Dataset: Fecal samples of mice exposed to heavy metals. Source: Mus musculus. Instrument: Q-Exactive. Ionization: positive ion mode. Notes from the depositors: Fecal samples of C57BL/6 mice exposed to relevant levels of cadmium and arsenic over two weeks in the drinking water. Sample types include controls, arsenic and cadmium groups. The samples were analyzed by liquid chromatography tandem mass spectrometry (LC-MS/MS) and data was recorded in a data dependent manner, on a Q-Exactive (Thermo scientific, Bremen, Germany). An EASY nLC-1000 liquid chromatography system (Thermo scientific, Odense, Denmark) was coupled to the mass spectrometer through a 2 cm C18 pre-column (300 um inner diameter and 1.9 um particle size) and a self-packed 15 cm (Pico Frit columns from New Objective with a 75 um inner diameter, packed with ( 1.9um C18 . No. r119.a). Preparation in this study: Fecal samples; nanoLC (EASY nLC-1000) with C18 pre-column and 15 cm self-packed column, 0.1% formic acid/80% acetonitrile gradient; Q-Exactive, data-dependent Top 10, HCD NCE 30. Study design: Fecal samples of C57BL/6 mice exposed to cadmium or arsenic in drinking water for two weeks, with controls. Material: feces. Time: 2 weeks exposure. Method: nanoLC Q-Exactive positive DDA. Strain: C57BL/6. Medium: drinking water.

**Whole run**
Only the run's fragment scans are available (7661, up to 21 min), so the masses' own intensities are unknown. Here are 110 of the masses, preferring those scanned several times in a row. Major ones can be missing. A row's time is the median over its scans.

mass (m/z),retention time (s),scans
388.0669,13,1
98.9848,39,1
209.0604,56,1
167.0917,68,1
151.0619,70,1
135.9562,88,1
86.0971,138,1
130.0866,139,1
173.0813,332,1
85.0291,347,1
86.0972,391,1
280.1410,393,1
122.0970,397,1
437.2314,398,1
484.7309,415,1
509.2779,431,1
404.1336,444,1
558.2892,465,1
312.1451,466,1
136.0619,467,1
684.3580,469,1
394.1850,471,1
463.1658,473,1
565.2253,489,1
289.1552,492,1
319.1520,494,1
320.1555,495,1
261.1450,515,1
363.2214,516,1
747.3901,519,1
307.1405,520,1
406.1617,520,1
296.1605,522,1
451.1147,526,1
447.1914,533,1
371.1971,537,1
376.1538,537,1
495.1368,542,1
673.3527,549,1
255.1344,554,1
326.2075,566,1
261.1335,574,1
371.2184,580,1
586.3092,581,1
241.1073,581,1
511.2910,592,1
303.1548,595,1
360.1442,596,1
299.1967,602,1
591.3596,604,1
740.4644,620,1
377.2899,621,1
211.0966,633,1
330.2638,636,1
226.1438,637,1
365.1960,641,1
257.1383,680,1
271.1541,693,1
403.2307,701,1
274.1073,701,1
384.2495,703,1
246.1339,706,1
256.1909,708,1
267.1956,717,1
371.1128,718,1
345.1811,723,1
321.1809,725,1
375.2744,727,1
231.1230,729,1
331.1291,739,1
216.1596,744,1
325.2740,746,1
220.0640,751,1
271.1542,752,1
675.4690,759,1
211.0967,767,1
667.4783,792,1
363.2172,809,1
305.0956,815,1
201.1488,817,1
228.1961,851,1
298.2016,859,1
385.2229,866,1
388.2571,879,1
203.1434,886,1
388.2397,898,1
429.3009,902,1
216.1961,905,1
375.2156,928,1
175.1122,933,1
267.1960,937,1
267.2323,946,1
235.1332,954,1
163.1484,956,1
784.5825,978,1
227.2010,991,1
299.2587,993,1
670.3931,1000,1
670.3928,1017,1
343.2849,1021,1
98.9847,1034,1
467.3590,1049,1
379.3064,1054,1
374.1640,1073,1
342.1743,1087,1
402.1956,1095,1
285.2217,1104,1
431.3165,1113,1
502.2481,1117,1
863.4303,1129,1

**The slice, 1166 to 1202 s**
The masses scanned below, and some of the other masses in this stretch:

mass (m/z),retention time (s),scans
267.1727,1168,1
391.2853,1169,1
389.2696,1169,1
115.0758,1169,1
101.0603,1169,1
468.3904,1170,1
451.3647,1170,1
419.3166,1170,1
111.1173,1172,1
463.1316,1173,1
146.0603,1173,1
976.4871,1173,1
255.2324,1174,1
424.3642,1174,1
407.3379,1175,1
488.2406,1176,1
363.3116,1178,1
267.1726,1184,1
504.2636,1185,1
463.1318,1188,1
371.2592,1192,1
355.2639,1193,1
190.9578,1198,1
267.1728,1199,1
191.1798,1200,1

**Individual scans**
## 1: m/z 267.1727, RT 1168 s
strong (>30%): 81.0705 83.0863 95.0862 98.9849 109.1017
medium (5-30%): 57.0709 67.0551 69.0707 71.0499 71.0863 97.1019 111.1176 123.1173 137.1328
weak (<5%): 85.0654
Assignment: Likely formula C12H27O4P ([M+H]+, ion C12H28O4P+). Class: Organic phosphoric acids and derivatives.
Peak assignments:
137.1328 = C10H17+
123.1173 = C9H15+
111.1176 = C8H15+
109.1017 = C8H13+
98.9849 = H4O4P+
97.1019 = C7H13+
95.0862 = C7H11+
85.0654 = C5H9O+
83.0863 = C6H11+
81.0705 = C6H9+
71.0863 = C5H11+
71.0499 = C4H7O+
69.0707 = C5H9+
67.0551 = C5H7+
57.0709 = C4H9+
Chance of each structure for C12H27O4P [M+H]+:
Dodecyl dihydrogen phosphate, CCCCCCCCCCCCOP(=O)(O)O: 20%
none of these: 80%

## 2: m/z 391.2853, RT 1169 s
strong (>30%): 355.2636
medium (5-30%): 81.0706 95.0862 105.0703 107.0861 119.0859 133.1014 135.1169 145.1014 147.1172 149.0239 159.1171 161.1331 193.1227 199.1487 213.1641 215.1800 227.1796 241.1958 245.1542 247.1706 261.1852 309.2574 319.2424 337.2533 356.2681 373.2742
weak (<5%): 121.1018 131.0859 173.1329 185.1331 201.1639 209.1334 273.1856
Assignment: Level 2: cholic acid | C24H40O5 | [M+H-H2O]+ | CC(CCC(=O)O)C1CCC2C3C(O)CC4CC(O)CCC4(C)C3CC(O)C12C The spectrum does not separate it from CC(CCC(=O)O)C1CCC2(O)C3C(O)CC4CC(O)CCC4(C)C3CCC12C. Belongs to Lipids and lipid-like molecules > Steroids and steroid derivatives.
Peak assignments:
355.2636 = C24H35O2+ loss of 2 H2O
337.2533 = C24H33O+ loss of 3 H2O
319.2424 = C24H31+
309.2574 = C23H33+
273.1856 = C18H25O2+
261.1852 = C17H25O2+
247.1706 = C16H23O2+
245.1542 = C16H21O2+
241.1958 = C18H25+
227.1796 = C17H23+
215.1800 = C16H23+
213.1641 = C16H21+
201.1639 = C15H21+
199.1487 = C15H19+
193.1227 = C12H17O2+
185.1331 = C14H17+
173.1329 = C13H17+
161.1331 = C12H17+
159.1171 = C12H15+
147.1172 = C11H15+
145.1014 = C11H13+
135.1169 = C10H15+
133.1014 = C10H13+
131.0859 = C10H11+
121.1018 = C9H13+
119.0859 = C9H11+
107.0861 = C8H11+
105.0703 = C8H9+
95.0862 = C7H11+

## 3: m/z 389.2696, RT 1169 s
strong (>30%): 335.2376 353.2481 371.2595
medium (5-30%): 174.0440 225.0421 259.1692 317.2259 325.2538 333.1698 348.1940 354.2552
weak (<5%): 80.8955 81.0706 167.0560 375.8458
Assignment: Composition C24H37O4+; not identified further. Class: Steroids and steroid derivatives.
Peak assignments:
371.2595 = C24H35O3+ loss of H2O
353.2481 = C24H33O2+ loss of 2 H2O
335.2376 = C24H31O+ loss of 3 H2O
325.2538 = C23H33O+ loss of CH2O2 + H2O
259.1692 = C17H23O2+
81.0706 = C6H9+

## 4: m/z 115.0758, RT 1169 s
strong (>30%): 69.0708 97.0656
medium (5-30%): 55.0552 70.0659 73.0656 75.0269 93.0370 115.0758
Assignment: Likely formula C6H10O2 ([M+H]+, ion C6H11O2+).
Peak assignments:
115.0758 = C6H11O2+ precursor
97.0656 = C6H9O+ loss of H2O
73.0656 = C4H9O+ loss of C2H2O
69.0708 = C5H9+ loss of CH2O2
55.0552 = C4H7+ loss of C2H4O2
Chance of each structure for C6H10O2 [M+H]+:
hex-4-enoic acid, CC=CCCC(=O)O: 7%
4-methyl-4-pentenoic acid, C=C(C)CCC(=O)O: 5%
Hexane-2,5-dione, CC(=O)CCC(C)=O: 5%
none of these: 83%

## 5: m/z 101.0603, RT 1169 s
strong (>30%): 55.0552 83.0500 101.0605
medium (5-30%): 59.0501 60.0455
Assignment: Likely formula C5H8O2 ([M+H]+, ion C5H9O2+). Class: Lactones.
Peak assignments:
101.0605 = C5H9O2+ precursor
83.0500 = C5H7O+ loss of H2O
59.0501 = C3H7O+ loss of C2H2O
55.0552 = C4H7+ loss of CH2O2
Chance of each structure for C5H8O2 [M+H]+:
Gamma-Valerolactone, CC1CCC(=O)O1: 27%
4-ethyloxetan-2-one, CCC1CC(=O)O1: 4%
5-valerolactone, O=C1CCCCO1: 4%
pent-2-enoic acid, CCC=CC(=O)O: 4%
none of these: 61%

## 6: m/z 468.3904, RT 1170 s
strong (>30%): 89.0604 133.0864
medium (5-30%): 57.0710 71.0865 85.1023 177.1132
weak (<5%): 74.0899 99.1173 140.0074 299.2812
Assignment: [M+NH4]+ of C24H50O7; a weak lead is Hexaethylene glycol monododecyl ether, CCCCCCCCCCCCOCCOCCOCCOCCOCCOCCO or something close to it. Class: Organooxygen compounds.
Peak assignments:
99.1173 = C7H15+
85.1023 = C6H13+
71.0865 = C5H11+
57.0710 = C4H9+

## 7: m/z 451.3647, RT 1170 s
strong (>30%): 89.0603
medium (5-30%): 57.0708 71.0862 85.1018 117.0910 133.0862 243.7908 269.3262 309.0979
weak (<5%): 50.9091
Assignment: Appears at about the same time as scan 6, and together they fit one molecule, C24H50O7, as [M+NH4]+ there and [M+H]+ here. [M+H]+ of C24H50O7; a weak lead is Hexaethylene glycol monododecyl ether, CCCCCCCCCCCCOCCOCCOCCOCCOCCOCCO or something close to it. Class: Organooxygen compounds.
Peak assignments:
117.0910 = C6H13O2+
85.1018 = C6H13+
71.0862 = C5H11+
57.0708 = C4H9+

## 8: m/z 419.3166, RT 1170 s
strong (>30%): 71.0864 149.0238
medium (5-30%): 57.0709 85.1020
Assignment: Ion C26H43O4+; neutral C26H42O4, RDBE 6; structure open.
Peak assignments:
149.0238 = C8H5O3+
85.1020 = C6H13+
71.0864 = C5H11+
57.0709 = C4H9+

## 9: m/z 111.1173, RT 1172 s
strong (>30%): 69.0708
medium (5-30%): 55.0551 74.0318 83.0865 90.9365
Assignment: Composition C8H15+; not identified further.
Peak assignments:
83.0865 = C6H11+ loss of C2H4
69.0708 = C5H9+ loss of C3H6
55.0551 = C4H7+ loss of C4H8

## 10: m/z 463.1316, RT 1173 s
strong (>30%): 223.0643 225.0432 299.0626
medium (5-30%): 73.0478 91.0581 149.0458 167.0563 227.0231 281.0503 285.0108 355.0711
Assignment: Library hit: CC1CN(c2ccc(OC(F)(F)F)cc2)CC(C)N1S(=O)(=O)c1cccc2c1CC(C(=O)O)C2; C23H25F3N2O5S; [M+H-2H2O]+.
Peak assignments:
91.0581 = C4H11S+

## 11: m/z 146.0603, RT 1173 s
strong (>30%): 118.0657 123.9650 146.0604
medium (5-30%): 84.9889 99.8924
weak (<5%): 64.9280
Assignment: Composition C9H8NO+; not identified further.
Peak assignments:
146.0604 = C9H8NO+ precursor
118.0657 = C8H8N+ loss of CO

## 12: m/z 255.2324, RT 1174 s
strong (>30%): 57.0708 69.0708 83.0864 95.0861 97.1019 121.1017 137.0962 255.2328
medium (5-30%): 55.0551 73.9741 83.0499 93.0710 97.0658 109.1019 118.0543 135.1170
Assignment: Composition C16H31O2+; not identified further.
Peak assignments:
255.2328 = C16H31O2+ precursor
137.0962 = C9H13O+
135.1170 = C10H15+
121.1017 = C9H13+
109.1019 = C8H13+
97.1019 = C7H13+
97.0658 = C6H9O+
95.0861 = C7H11+
93.0710 = C7H9+
83.0864 = C6H11+
83.0499 = C5H7O+
69.0708 = C5H9+
57.0708 = C4H9+
55.0551 = C4H7+

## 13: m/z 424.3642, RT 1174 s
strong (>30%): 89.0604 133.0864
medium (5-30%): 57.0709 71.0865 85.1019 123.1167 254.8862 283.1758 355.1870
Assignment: [M+NH4]+ of C22H46O6; a weak lead is Laureth-5, CCCCCCCCCCCCOCCOCCOCCOCCOCCO or something close to it. Class: Organooxygen compounds.
Peak assignments:
123.1167 = C9H15+
85.1019 = C6H13+
71.0865 = C5H11+
57.0709 = C4H9+

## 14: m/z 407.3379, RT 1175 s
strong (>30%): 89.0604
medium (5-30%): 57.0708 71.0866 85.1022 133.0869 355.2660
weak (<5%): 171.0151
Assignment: Appears at about the same time as scan 13, and the two masses fit one molecule, C22H46O6, as [M+NH4]+ there and [M+H]+ here. Likely Laureth-5, CCCCCCCCCCCCOCCOCCOCCOCCOCCO or a close isomer (C22H46O6, [M+H]+). Class: Organooxygen compounds.
Peak assignments:
85.1022 = C6H13+
71.0866 = C5H11+
57.0708 = C4H9+

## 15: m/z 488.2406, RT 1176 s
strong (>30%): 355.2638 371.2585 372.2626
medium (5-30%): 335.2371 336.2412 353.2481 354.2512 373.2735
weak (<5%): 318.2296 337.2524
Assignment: Tentative composition C24H39O8S+. What was isolated is the M+1 isotope of that ion.

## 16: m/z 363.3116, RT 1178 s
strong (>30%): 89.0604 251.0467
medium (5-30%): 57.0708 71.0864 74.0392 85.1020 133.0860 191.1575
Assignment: Likely 3,6,9,12-Tetraoxatetracosan-1-ol, CCCCCCCCCCCCOCCOCCOCCOCCO or a close isomer (C20H42O5, [M+H]+). Class: Organooxygen compounds.
Peak assignments:
85.1020 = C6H13+
71.0864 = C5H11+
57.0708 = C4H9+

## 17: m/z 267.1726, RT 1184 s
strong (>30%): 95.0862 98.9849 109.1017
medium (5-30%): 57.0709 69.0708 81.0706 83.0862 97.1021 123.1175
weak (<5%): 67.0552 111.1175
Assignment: Likely formula C12H27O4P ([M+H]+, ion C12H28O4P+). Class: Organic phosphoric acids and derivatives.
Peak assignments:
123.1175 = C9H15+
111.1175 = C8H15+
109.1017 = C8H13+
98.9849 = H4O4P+
97.1021 = C7H13+
95.0862 = C7H11+
83.0862 = C6H11+
81.0706 = C6H9+
69.0708 = C5H9+
67.0552 = C5H7+
57.0709 = C4H9+
Chance of each structure for C12H27O4P [M+H]+:
Dodecyl dihydrogen phosphate, CCCCCCCCCCCCOP(=O)(O)O: 20%
none of these: 80%

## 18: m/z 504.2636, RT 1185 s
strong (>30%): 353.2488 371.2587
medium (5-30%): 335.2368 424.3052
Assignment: Tentative composition C24H42NO8S+. This ion alone may not settle the call.

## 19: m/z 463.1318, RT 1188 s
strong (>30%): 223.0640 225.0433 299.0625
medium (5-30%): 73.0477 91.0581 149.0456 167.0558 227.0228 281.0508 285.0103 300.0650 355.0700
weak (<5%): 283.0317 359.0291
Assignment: [M+H-2H2O]+ of C23H25F3N2O5S; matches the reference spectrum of CC1CN(c2ccc(OC(F)(F)F)cc2)CC(C)N1S(=O)(=O)c1cccc2c1CC(C(=O)O)C2.
Peak assignments:
355.0700 = C19H10F3N2O2+
91.0581 = C4H11S+

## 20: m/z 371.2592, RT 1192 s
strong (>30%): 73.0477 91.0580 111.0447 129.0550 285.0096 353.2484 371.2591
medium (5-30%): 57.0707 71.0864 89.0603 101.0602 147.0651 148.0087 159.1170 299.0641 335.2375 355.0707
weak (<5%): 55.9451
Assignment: Composition C24H35O3+; not identified further. A better scan would help confirm this.

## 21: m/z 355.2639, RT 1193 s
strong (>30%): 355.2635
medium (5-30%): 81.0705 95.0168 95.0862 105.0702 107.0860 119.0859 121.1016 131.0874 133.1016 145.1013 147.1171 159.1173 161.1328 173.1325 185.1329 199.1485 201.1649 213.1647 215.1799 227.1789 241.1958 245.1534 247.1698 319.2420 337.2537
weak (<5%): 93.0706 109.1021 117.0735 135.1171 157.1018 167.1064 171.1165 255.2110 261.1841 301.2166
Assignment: Composition C24H35O2+; not identified further. Class: Steroids and steroid derivatives.
Peak assignments:
355.2635 = C24H35O2+ precursor
337.2537 = C24H33O+ loss of H2O
319.2420 = C24H31+ loss of 2 H2O
301.2166 = C20H29O2+ loss of C4H6
255.2110 = C19H27+
247.1698 = C16H23O2+
245.1534 = C16H21O2+
241.1958 = C18H25+
215.1799 = C16H23+
213.1647 = C16H21+
201.1649 = C15H21+
199.1485 = C15H19+
185.1329 = C14H17+
173.1325 = C13H17+
161.1328 = C12H17+
159.1173 = C12H15+
157.1018 = C12H13+
147.1171 = C11H15+
145.1013 = C11H13+
135.1171 = C10H15+
133.1016 = C10H13+
121.1016 = C9H13+
119.0859 = C9H11+
109.1021 = C8H13+
107.0860 = C8H11+
105.0702 = C8H9+
95.0862 = C7H11+
93.0706 = C7H9+
81.0705 = C6H9+

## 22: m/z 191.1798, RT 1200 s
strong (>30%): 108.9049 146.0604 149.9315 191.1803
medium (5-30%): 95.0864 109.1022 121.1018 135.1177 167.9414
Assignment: Tentative composition C14H23+. The call may need more than this one scan. Much of the strong signal is not assigned to this ion.

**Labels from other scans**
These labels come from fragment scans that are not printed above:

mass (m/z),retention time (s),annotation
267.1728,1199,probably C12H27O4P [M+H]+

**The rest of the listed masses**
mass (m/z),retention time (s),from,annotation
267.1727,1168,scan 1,probably C12H27O4P [M+H]+
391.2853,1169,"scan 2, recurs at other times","putatively cholic acid or an isomer, C24H40O5 [M+H-H2O]+ (perhaps background, or a peak's tail)"
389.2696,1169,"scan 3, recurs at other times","C24H37O4+ (perhaps background, or a peak's tail)"
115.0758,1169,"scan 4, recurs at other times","probably C6H10O2 [M+H]+ (perhaps background, or a peak's tail)"
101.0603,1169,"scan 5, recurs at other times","probably C5H8O2 [M+H]+ (perhaps background, or a peak's tail)"
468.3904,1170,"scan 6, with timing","probably [M+NH4]+ of the molecule that gives 451.3647 (tentatively Hexaethylene glycol monododecyl ether or an isomer), usually a lab contaminant"
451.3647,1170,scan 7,"tentatively Hexaethylene glycol monododecyl ether or an isomer, C24H50O7 [M+H]+, usually a lab contaminant"
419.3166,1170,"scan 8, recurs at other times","C26H43O4+ (perhaps background, or a peak's tail)"
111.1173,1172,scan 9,C8H15+
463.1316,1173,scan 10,"putatively CC1CN(c2ccc(OC(F)(F)F)cc2)CC(C)N1S(=O)(=O)c1cccc2c1CC(C(=O)O)C2, C23H25F3N2O5S [M+H-2H2O]+"
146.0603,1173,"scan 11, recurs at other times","C9H8NO+ (perhaps background, or a peak's tail)"
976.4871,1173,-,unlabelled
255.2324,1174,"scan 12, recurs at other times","C16H31O2+ (perhaps background, or a peak's tail)"
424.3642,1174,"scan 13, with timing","probably [M+NH4]+ of the molecule that gives 407.3379 (likely Laureth-5 or an isomer), usually a lab contaminant"
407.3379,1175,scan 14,"likely Laureth-5 or an isomer, C22H46O6 [M+H]+, usually a lab contaminant"
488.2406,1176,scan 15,perhaps an isotope peak of C24H39O8S+
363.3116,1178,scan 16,"likely 3,6,9,12-Tetraoxatetracosan-1-ol or an isomer, C20H42O5 [M+H]+, usually a lab contaminant"
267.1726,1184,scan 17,probably C12H27O4P [M+H]+
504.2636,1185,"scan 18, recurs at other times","tentatively C24H42NO8S+ (perhaps background, or a peak's tail)"
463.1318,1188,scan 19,"putatively CC1CN(c2ccc(OC(F)(F)F)cc2)CC(C)N1S(=O)(=O)c1cccc2c1CC(C(=O)O)C2, C23H25F3N2O5S [M+H-2H2O]+"
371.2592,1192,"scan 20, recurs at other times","probably C24H35O3+ (perhaps background, or a peak's tail)"
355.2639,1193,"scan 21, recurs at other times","C24H35O2+ (perhaps background, or a peak's tail)"
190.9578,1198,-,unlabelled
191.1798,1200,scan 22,tentatively C14H23+ (the spectrum may be mixed)

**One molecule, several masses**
- At 1170 s, 2 masses probably come from one molecule, tentatively Hexaethylene glycol monododecyl ether or an isomer (C24H50O7), usually a lab contaminant: 451.3647 [M+H]+ and 468.3904 [M+NH4]+.
- At 1175 s, 2 masses probably come from one molecule, likely Laureth-5 or an isomer (C22H46O6), usually a lab contaminant: 407.3379 [M+H]+ and 424.3642 [M+NH4]+.